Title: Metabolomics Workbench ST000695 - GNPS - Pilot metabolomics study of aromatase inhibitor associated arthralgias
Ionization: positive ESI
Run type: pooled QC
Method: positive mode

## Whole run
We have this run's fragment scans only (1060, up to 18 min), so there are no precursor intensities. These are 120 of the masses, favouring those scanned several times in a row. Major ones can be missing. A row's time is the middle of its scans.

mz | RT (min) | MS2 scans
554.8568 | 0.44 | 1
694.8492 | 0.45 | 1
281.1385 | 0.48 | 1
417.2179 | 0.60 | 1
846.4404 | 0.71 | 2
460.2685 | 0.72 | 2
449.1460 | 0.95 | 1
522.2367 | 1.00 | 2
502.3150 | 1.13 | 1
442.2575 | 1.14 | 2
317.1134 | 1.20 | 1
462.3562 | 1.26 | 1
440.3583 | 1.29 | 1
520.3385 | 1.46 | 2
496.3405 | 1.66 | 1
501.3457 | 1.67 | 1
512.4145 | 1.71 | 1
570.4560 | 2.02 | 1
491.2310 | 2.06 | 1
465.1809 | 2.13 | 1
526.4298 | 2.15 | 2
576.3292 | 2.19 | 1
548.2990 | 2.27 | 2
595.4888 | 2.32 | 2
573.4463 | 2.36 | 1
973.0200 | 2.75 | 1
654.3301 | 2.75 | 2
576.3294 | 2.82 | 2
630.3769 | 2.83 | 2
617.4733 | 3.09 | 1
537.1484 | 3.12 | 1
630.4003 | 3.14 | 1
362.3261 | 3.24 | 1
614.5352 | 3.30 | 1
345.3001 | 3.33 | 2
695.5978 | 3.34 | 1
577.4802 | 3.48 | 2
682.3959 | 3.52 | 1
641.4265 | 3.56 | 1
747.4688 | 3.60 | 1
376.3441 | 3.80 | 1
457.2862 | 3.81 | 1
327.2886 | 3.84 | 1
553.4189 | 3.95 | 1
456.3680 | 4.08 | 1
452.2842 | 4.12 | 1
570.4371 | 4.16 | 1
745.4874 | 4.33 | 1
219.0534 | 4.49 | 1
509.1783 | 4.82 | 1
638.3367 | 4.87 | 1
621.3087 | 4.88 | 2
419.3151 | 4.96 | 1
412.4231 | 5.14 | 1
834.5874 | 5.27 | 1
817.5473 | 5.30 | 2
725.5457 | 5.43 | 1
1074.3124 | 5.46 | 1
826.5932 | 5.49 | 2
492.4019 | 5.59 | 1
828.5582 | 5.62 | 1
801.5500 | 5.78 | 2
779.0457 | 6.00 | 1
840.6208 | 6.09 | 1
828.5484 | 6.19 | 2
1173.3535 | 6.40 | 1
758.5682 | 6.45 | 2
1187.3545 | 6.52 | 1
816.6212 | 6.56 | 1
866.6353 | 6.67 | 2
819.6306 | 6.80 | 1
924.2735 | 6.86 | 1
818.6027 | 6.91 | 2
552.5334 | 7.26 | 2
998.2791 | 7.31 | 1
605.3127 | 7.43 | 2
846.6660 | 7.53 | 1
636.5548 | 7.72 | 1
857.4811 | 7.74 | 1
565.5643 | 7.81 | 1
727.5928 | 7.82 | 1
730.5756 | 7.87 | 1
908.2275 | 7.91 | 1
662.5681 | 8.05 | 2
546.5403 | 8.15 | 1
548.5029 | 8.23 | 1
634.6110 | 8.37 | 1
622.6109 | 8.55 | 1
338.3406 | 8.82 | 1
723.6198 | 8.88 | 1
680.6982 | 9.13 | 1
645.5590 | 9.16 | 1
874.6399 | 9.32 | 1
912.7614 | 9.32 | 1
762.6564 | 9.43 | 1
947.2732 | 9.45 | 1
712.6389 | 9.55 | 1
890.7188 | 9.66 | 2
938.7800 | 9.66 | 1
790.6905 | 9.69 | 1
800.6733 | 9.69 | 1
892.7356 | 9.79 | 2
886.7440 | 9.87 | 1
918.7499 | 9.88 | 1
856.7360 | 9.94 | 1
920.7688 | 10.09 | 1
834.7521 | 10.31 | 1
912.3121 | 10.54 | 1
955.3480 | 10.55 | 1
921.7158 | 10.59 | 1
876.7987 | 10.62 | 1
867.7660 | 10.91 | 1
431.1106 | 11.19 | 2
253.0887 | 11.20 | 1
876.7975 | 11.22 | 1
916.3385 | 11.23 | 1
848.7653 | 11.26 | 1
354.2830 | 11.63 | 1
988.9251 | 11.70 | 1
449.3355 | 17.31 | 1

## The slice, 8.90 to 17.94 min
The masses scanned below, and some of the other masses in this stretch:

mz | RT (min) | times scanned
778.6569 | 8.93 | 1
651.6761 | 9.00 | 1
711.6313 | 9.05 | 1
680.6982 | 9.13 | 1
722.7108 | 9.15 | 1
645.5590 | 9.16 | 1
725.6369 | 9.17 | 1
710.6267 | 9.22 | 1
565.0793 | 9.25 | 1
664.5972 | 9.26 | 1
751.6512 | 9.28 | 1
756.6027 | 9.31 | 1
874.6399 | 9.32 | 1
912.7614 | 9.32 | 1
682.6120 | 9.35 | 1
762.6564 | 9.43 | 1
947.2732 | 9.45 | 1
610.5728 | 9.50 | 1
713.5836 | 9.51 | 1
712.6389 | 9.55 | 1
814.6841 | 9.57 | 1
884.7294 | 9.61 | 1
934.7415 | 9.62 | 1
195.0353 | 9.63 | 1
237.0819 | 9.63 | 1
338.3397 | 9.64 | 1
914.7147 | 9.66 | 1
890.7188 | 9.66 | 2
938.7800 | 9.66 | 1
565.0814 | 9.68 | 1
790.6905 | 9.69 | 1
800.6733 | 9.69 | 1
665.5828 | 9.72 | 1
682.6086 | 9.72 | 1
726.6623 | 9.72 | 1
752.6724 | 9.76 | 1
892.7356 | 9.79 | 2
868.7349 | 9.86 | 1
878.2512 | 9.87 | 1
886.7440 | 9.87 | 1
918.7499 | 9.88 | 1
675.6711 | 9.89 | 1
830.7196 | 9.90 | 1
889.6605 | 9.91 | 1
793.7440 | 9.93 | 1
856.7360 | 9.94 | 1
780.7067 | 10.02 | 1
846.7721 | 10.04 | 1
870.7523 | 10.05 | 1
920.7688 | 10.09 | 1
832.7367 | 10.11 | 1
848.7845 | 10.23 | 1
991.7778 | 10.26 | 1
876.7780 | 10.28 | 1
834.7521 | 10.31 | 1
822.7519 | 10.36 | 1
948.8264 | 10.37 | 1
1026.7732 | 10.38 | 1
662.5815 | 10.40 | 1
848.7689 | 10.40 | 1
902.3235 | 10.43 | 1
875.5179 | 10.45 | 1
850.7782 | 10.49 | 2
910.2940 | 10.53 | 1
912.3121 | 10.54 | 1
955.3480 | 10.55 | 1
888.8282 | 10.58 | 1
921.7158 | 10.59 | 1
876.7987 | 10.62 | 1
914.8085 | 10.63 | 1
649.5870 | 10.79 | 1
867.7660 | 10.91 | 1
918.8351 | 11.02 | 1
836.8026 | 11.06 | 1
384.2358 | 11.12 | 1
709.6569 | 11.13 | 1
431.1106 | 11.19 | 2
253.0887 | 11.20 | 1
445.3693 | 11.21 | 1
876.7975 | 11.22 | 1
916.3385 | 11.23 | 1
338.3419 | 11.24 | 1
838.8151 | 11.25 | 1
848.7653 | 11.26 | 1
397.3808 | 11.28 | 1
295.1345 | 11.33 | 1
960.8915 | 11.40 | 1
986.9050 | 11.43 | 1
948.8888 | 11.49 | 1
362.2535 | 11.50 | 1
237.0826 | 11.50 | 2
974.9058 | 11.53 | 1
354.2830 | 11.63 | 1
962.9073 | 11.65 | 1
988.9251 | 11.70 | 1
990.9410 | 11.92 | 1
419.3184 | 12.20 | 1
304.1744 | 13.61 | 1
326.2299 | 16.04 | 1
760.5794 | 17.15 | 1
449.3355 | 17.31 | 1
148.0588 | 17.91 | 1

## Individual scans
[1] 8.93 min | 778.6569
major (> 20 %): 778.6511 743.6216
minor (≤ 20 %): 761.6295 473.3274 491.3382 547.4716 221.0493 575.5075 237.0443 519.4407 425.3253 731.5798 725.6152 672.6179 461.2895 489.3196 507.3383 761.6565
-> Precursor loses NH3 to 761.6295, H2O + NH3 to 743.6216.

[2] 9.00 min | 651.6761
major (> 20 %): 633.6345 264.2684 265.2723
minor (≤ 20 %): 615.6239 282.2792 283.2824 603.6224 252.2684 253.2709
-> Best ion formula, uncertain: C42H87N2O2+. This ion alone may not settle the call. Some main peaks are unassigned, so the spectrum may be mixed.

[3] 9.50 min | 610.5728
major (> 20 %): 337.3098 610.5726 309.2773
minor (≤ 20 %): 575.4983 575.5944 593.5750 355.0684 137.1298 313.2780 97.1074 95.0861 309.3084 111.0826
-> Best ion formula, uncertain: C38H76NO4+. Confidence 0.66.
Peaks:
- m/z 309.2773 C20H37O2+
- m/z 337.3098 C22H41O2+
- m/z 610.5726 C38H76NO4+ (precursor)

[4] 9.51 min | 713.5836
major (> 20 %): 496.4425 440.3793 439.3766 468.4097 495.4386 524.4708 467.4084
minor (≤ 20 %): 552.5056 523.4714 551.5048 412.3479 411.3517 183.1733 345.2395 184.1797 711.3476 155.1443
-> Ion formula C47H78NaO3+; adduct and structure open. This ion alone may not settle the call. Some main peaks are unassigned, so the spectrum may be mixed.

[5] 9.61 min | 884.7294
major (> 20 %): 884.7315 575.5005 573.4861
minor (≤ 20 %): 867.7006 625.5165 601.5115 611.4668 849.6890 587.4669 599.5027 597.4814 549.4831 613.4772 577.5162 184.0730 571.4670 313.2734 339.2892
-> Best ion formula, uncertain: C55H98NO7+.
Peaks:
- m/z 573.4861 C37H65O4+
- m/z 575.5005 C37H67O4+
- m/z 625.5165 C41H69O4+
- m/z 884.7315 C55H98NO7+ (precursor)

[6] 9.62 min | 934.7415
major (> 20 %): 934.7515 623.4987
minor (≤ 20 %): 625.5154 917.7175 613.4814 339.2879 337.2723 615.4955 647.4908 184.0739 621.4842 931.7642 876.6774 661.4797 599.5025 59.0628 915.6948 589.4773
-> Best ion formula, uncertain: C59H100NO7+.

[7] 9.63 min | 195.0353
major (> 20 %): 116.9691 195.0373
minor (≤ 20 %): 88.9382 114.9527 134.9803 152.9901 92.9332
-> Likely inorganic or metal-containing ion. Confidence 0.80.

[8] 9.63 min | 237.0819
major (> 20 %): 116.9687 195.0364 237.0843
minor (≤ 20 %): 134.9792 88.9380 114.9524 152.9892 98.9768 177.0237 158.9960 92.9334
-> Likely inorganic or metal-containing ion. Confidence 0.93.

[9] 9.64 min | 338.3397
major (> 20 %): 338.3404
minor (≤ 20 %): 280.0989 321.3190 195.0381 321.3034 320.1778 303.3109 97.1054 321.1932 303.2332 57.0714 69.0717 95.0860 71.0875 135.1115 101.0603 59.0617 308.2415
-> Best ion formula, uncertain: C22H44NO+.

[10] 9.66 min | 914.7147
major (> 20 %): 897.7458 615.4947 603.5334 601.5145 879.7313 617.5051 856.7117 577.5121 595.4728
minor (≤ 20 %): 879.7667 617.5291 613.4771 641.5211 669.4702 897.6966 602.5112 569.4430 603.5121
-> Ion formula C57H97NNaO6+; adduct and structure open. This ion alone may not settle the call. Confidence 0.91.
Peaks:
- m/z 601.5145 C37H70NaO4+
- m/z 613.4771 C37H66NaO5+
- m/z 617.5051 C38H67NO5+•
- m/z 897.6966 C57H94NaO6+

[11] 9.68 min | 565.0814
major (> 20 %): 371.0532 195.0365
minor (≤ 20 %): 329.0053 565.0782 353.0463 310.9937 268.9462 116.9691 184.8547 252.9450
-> Formula candidates: C16H27N2O16P2+ 0.23.

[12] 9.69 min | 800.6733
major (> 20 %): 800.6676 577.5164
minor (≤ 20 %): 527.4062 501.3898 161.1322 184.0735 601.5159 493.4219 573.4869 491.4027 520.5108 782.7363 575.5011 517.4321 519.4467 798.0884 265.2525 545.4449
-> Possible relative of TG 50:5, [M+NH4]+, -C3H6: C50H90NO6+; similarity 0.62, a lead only. Fragments with one fitting formula: 161.1322 C12H17+.

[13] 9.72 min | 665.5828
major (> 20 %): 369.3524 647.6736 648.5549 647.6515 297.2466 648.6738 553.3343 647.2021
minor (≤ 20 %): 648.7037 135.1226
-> Tentatively the lipid CE 18:2;O (C45H76O3, [M+H]+).

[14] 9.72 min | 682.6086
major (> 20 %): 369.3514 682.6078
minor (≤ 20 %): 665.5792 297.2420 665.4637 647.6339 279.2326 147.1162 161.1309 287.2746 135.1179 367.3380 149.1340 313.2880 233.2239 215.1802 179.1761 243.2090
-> Appears at about the same time as scan 13, and together they fit one molecule, C45H76O3, as [M+H]+ there and [M+NH4]+ here. [M+NH4]+ of CE 18:2;O, C45H76O3. Confidence 0.98.
Peaks:
- m/z 297.2420 C18H33O3+
- m/z 369.3514 C27H45+
- m/z 682.6078 C45H80NO3+ (precursor)

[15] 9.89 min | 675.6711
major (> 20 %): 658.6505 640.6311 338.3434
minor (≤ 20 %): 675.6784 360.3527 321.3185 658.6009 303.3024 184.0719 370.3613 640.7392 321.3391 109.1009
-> Formula candidates: C44H87N2O2+ 0.38. Precursor loses NH3 to 658.6505.

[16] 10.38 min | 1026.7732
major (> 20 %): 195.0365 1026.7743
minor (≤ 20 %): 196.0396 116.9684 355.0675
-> Best ion formula, uncertain: C63H105NNaO8+. This ion alone may not settle the call. Confidence 0.51.

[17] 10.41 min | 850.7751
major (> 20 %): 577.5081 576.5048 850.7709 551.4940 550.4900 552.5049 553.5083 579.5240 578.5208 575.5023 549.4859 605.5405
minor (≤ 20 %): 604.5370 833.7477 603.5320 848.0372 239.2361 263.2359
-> Ion formula C53H102NO6+; adduct and structure open. Confidence 0.96. Class: Glycerolipids. What was isolated is the M+2 isotope of that ion.

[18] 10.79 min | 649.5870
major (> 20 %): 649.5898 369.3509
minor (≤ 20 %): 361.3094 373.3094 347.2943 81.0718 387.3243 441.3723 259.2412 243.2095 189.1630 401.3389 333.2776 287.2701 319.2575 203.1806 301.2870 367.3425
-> Tentatively the lipid CE 18:2 (C45H76O2, [M+H]+). Confidence 0.56.
Peaks:
- m/z 189.1630 C14H21+
- m/z 203.1806 C15H23+
- m/z 243.2095 C18H27+
- m/z 259.2412 C19H31+
- m/z 333.2776 C22H37O2+
- m/z 347.2943 C23H39O2+
- m/z 361.3094 C24H41O2+
- m/z 369.3509 C27H45+
- m/z 373.3094 C25H41O2+
- m/z 387.3243 C26H43O2+
- m/z 401.3389 C27H45O2+
- m/z 441.3723 C30H49O2+
- m/z 649.5898 C45H77O2+ (precursor)

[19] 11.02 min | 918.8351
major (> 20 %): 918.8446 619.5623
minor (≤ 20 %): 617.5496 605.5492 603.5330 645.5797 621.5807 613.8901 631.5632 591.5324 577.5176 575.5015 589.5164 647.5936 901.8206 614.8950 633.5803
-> Best ion formula, uncertain: C58H110NO6+.

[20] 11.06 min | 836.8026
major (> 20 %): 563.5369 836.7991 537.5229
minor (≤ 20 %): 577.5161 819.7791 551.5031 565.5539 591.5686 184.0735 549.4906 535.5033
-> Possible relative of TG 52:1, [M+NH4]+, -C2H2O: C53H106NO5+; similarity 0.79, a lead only. Precursor loses NH3 to 819.7791.

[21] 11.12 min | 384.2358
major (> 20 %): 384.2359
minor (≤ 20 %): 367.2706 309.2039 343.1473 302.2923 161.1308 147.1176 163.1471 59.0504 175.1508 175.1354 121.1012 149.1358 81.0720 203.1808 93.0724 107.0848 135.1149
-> Best ion formula, uncertain: C18H35NNaO6+. This ion alone may not settle the call.

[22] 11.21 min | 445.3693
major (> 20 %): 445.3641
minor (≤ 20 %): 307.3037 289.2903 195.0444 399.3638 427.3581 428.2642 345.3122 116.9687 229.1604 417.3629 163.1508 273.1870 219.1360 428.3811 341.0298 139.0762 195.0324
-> Precursor loses H2O to 427.3581, CH2O2 to 399.3638.

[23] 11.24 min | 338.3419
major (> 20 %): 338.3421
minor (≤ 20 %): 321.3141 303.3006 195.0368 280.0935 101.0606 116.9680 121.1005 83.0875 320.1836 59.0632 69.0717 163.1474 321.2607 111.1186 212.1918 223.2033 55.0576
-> Best ion formula, uncertain: C22H44NO+. A better scan would help confirm this.

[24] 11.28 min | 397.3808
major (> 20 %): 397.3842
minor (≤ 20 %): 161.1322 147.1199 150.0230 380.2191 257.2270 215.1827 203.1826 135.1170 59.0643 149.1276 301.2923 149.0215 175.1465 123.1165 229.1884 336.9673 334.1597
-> Best ion formula, uncertain: C29H49+.

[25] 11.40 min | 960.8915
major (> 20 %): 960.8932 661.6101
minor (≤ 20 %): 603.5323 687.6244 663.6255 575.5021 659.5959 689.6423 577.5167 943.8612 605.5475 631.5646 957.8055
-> Level 3: TG 58:2 | C61H114O6 | [M+NH4]+. Only the total of carbons and double bonds is known.
Peaks:
- m/z 575.5021 C37H67O4+
- m/z 577.5167 C37H69O4+
- m/z 603.5323 C39H71O4+
- m/z 659.5959 C43H79O4+
- m/z 661.6101 C43H81O4+
- m/z 663.6255 C43H83O4+
- m/z 687.6244 C45H83O4+
- m/z 689.6423 C45H85O4+
- m/z 960.8932 C61H118NO6+ (precursor)

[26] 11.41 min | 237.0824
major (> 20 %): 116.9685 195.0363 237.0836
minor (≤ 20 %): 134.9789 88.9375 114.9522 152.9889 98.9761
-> Likely inorganic or metal-containing ion. Confidence 0.93.

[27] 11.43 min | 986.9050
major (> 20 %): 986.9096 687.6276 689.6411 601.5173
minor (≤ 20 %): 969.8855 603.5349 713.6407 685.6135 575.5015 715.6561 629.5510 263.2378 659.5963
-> [M+NH4]+ of TG 60:3, C63H116O6 (rule-based lipid annotation).
Peaks:
- m/z 601.5173 C39H69O4+
- m/z 603.5349 C39H71O4+
- m/z 685.6135 C45H81O4+
- m/z 687.6276 C45H83O4+
- m/z 689.6411 C45H85O4+
- m/z 713.6407 C47H85O4+
- m/z 969.8855 C63H117O6+
- m/z 986.9096 C63H120NO6+ (precursor)

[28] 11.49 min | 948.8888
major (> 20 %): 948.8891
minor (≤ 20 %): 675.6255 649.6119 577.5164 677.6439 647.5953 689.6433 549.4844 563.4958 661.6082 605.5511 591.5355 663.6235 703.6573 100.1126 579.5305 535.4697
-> Level 3: TG 57:1 | C60H114O6 | [M+NH4]+.
Peaks:
- m/z 100.1126 C6H14N+
- m/z 535.4697 C34H63O4+
- m/z 549.4844 C35H65O4+
- m/z 577.5164 C37H69O4+
- m/z 591.5355 C38H71O4+
- m/z 605.5511 C39H73O4+
- m/z 647.5953 C42H79O4+
- m/z 649.6119 C42H81O4+
- m/z 661.6082 C43H81O4+
- m/z 675.6255 C44H83O4+
- m/z 677.6439 C44H85O4+
- m/z 689.6433 C45H85O4+
- m/z 703.6573 C46H87O4+
- m/z 948.8891 C60H118NO6+ (precursor)

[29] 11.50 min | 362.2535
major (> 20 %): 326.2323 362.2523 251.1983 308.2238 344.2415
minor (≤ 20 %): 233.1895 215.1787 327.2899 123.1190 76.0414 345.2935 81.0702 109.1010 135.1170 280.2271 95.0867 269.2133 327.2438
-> C18H36NO6+; most likely C18H35NO6 as [M+H]+. No structure assigned. Confidence 0.99. Class: Carboxylic acids and derivatives.
Peaks:
- m/z 81.0702 C6H9+
- m/z 109.1010 C8H13+
- m/z 135.1170 C10H15+
- m/z 215.1787 C16H23+
- m/z 233.1895 C16H25O+
- m/z 280.2271 C17H30NO2+
- m/z 308.2238 C18H30NO3+
- m/z 326.2323 C18H32NO4+
- m/z 344.2415 C18H34NO5+
- m/z 362.2523 C18H36NO6+ (precursor)
Structure candidates for C18H35NO6 [M+H]+, most likely first:
- O=C(O)CNC(=O)CCCCCCCC(O)C(O)CCCCCCO (in silico) 0.19
- something else 0.81

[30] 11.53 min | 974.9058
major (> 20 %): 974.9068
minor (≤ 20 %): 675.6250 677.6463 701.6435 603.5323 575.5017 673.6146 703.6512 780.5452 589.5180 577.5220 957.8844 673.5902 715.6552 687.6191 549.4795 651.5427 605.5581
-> Lipid: TG 59:2 (C62H116O6, [M+NH4]+).
Peaks:
- m/z 575.5017 C37H67O4+
- m/z 577.5220 C37H69O4+
- m/z 589.5180 C38H69O4+
- m/z 603.5323 C39H71O4+
- m/z 673.6146 C44H81O4+
- m/z 675.6250 C44H83O4+
- m/z 677.6463 C44H85O4+
- m/z 701.6435 C46H85O4+
- m/z 703.6512 C45H85NO4+•
- m/z 715.6552 C47H87O4+
- m/z 957.8844 C62H117O6+
- m/z 974.9068 C62H120NO6+ (precursor)

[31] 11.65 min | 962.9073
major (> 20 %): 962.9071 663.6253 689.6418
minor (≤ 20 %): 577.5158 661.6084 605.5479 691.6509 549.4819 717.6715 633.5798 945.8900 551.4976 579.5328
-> Level 3: TG 58:1 | C61H116O6 | [M+NH4]+.
Peaks:
- m/z 577.5158 C37H69O4+
- m/z 605.5479 C39H73O4+
- m/z 661.6084 C43H81O4+
- m/z 663.6253 C43H83O4+
- m/z 689.6418 C45H85O4+
- m/z 962.9071 C61H120NO6+ (precursor)

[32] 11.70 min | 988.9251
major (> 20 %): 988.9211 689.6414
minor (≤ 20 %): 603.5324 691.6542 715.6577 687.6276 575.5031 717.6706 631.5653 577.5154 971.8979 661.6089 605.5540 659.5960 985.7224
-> [M+NH4]+ of TG 60:2, C63H118O6 (rule-based lipid annotation).
Peaks:
- m/z 575.5031 C37H67O4+
- m/z 577.5154 C37H69O4+
- m/z 603.5324 C39H71O4+
- m/z 631.5653 C41H75O4+
- m/z 687.6276 C45H83O4+
- m/z 689.6414 C45H85O4+
- m/z 715.6577 C47H87O4+
- m/z 717.6706 C47H89O4+
- m/z 988.9211 C63H122NO6+ (precursor)

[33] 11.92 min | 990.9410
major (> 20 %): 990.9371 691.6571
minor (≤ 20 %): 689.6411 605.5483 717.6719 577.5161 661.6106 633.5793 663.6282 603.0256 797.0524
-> [M+NH4]+ of TG 60:1, C63H120O6 (rule-based lipid annotation). Only the total of carbons and double bonds is known.
Peaks:
- m/z 577.5161 C37H69O4+
- m/z 605.5483 C39H73O4+
- m/z 633.5793 C41H77O4+
- m/z 661.6106 C43H81O4+
- m/z 689.6411 C45H85O4+
- m/z 691.6571 C45H87O4+
- m/z 717.6719 C47H89O4+
- m/z 990.9371 C63H124NO6+ (precursor)

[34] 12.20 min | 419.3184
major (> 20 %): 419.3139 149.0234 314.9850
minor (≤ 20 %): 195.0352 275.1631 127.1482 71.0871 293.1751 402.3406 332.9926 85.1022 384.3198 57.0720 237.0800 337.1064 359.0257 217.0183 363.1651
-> [M+H]+ of C26H42O4; probably Diisononyl phthalate, CC(C)CCCCCCOC(=O)c1ccccc1C(=O)OCCCCCCC(C)C or a near isomer. Confidence 0.83.
Peaks:
- m/z 85.1022 C6H13+
- m/z 127.1482 C9H19+
- m/z 149.0234 C8H5O3+
- m/z 275.1631 C17H23O3+
- m/z 293.1751 C17H25O4+
- m/z 419.3139 C26H43O4+ (precursor)
Structure candidates for C26H42O4 [M+H]+, most likely first:
- Diisononyl phthalate, CC(C)CCCCCCOC(=O)c1ccccc1C(=O)OCCCCCCC(C)C 0.32
- Bis(3,5,5-trimethylhexyl) phthalate, CC(CCOC(=O)c1ccccc1C(=O)OCCC(C)CC(C)(C)C)CC(C)(C)C 0.09
- Dinonyl phthalate, CCCCCCCCCOC(=O)c1ccccc1C(=O)OCCCCCCCCC 0.03
- something else 0.56

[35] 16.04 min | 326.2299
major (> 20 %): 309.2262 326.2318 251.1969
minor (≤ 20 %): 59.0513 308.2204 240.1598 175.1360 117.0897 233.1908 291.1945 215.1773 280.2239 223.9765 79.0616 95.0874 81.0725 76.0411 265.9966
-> Best ion formula, uncertain: C18H32NO4+. The call may need more than this one scan.

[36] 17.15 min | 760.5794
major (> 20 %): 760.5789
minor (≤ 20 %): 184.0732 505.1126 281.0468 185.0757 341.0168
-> Fragments are those of a phosphatidylcholine. Mass fits PC 34:1, C42H82NO8P, as [M+H]+.
Peaks:
- m/z 184.0732 C5H15NO4P+
- m/z 760.5789 C42H83NO8P+ (precursor)

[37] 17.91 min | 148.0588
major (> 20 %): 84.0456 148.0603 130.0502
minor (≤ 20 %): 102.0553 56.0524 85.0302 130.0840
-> Best structure, with high confidence: glutamic acid, NC(CCC(=O)O)C(=O)O (C5H9NO4, [M+H]+). Confidence 0.93.
Peaks:
- m/z 84.0456 C4H6NO+
- m/z 102.0553 C4H8NO2+
- m/z 130.0502 C5H8NO3+
- m/z 148.0603 C5H10NO4+ (precursor)
Structure candidates for C5H9NO4 [M+H]+, most likely first:
- glutamic acid, NC(CCC(=O)O)C(=O)O 0.93
- something else 0.07

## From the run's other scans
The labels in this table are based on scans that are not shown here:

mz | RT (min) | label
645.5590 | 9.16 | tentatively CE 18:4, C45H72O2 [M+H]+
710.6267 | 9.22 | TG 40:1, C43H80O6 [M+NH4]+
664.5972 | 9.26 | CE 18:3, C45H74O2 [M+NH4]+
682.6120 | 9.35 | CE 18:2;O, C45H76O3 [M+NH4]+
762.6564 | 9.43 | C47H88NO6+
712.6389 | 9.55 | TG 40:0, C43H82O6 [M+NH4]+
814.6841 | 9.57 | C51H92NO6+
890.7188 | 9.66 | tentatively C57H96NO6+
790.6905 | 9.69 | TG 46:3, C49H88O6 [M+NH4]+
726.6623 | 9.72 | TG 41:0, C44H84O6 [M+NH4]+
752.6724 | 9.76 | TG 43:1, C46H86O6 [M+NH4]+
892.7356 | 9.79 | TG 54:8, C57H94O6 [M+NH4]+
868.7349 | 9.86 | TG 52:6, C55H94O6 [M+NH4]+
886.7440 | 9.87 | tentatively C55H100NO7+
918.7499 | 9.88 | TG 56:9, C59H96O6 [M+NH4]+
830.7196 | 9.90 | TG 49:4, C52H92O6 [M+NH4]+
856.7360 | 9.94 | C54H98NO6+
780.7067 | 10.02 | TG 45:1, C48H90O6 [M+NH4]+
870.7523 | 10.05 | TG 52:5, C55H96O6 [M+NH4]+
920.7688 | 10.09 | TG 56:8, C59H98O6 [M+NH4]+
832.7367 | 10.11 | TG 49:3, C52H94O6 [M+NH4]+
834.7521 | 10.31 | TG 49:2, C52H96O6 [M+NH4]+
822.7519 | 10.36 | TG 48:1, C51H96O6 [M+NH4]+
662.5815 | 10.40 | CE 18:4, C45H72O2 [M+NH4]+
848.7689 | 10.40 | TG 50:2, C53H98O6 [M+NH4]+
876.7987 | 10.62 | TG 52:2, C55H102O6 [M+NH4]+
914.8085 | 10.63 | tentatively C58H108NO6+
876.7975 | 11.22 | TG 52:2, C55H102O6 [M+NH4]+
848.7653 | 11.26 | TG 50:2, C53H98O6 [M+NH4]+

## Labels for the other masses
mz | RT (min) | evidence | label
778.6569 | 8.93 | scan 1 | not assigned
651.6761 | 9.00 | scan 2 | tentatively C42H87N2O2+ (the spectrum may be mixed)
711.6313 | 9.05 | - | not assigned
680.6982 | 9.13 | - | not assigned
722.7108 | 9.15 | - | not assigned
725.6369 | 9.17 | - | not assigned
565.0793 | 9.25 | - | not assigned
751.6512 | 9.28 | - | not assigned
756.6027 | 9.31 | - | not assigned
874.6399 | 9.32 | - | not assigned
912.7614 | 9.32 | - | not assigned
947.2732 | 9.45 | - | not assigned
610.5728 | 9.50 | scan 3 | tentatively C38H76NO4+
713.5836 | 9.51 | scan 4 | probably C47H78NaO3+ (the spectrum may be mixed)
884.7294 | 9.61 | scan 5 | tentatively C55H98NO7+
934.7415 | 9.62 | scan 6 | tentatively C59H100NO7+
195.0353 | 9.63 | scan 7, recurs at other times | probably an inorganic or metal-containing ion (perhaps background, or a peak's tail)
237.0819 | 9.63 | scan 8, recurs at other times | probably an inorganic or metal-containing ion (perhaps background, or a peak's tail)
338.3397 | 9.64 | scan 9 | tentatively C22H44NO+
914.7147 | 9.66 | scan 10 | probably C57H97NNaO6+
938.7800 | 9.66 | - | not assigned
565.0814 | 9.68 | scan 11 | not assigned
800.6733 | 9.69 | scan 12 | not assigned
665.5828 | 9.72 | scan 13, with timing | probably [M+H]+ of the molecule that gives 682.6086 (CE 18:2;O)
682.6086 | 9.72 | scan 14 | CE 18:2;O, C45H76O3 [M+NH4]+
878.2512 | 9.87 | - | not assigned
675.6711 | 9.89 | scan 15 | not assigned
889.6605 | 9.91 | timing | probably [M+K]+ of the molecule that gives 868.7349 (TG 52:6)
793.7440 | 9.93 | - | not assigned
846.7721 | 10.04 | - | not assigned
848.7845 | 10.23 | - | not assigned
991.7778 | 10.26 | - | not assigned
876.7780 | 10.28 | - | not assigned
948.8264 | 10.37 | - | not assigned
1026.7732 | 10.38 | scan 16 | tentatively C63H105NNaO8+
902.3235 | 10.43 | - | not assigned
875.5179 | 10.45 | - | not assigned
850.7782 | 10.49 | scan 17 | perhaps an isotope peak of C53H102NO6+
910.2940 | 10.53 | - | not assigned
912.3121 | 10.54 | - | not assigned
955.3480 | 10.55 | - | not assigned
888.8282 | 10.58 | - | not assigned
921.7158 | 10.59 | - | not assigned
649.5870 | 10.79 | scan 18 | tentatively CE 18:2, C45H76O2 [M+H]+
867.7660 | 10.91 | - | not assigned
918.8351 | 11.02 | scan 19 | perhaps an isotope peak of C58H110NO6+
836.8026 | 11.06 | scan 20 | not assigned
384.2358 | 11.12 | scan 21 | tentatively C18H35NNaO6+
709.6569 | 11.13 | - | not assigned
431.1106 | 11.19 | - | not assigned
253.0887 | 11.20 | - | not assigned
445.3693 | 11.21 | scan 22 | not assigned
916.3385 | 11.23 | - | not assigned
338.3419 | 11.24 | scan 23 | tentatively C22H44NO+
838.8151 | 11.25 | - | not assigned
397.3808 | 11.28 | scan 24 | tentatively C29H49+
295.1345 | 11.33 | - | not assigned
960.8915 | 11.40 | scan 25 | TG 58:2, C61H114O6 [M+NH4]+
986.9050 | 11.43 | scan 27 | TG 60:3, C63H116O6 [M+NH4]+
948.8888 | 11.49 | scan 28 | TG 57:1, C60H114O6 [M+NH4]+
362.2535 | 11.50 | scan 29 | probably C18H35NO6 [M+H]+
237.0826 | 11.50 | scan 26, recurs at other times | probably an inorganic or metal-containing ion (perhaps background, or a peak's tail)
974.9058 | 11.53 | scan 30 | TG 59:2, C62H116O6 [M+NH4]+
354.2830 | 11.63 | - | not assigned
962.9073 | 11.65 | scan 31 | TG 58:1, C61H116O6 [M+NH4]+
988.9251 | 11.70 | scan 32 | TG 60:2, C63H118O6 [M+NH4]+
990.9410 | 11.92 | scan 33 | TG 60:1, C63H120O6 [M+NH4]+
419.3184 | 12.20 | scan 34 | likely Diisononyl phthalate or an isomer, C26H42O4 [M+H]+, usually a lab contaminant
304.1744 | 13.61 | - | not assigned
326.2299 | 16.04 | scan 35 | tentatively C18H32NO4+
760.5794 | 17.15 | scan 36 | PC 34:1, C42H82NO8P [M+H]+
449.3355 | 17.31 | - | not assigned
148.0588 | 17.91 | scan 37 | glutamic acid, C5H9NO4 [M+H]+

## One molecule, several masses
- At 9.72 min, 2 masses probably come from one molecule, CE 18:2;O (C45H76O3): 682.6086 [M+NH4]+ and 665.5828 [M+H]+.
- At 9.86 min, 2 masses probably come from one molecule, TG 52:6 (C55H94O6): 868.7349 [M+NH4]+ and 889.6605 [M+K]+.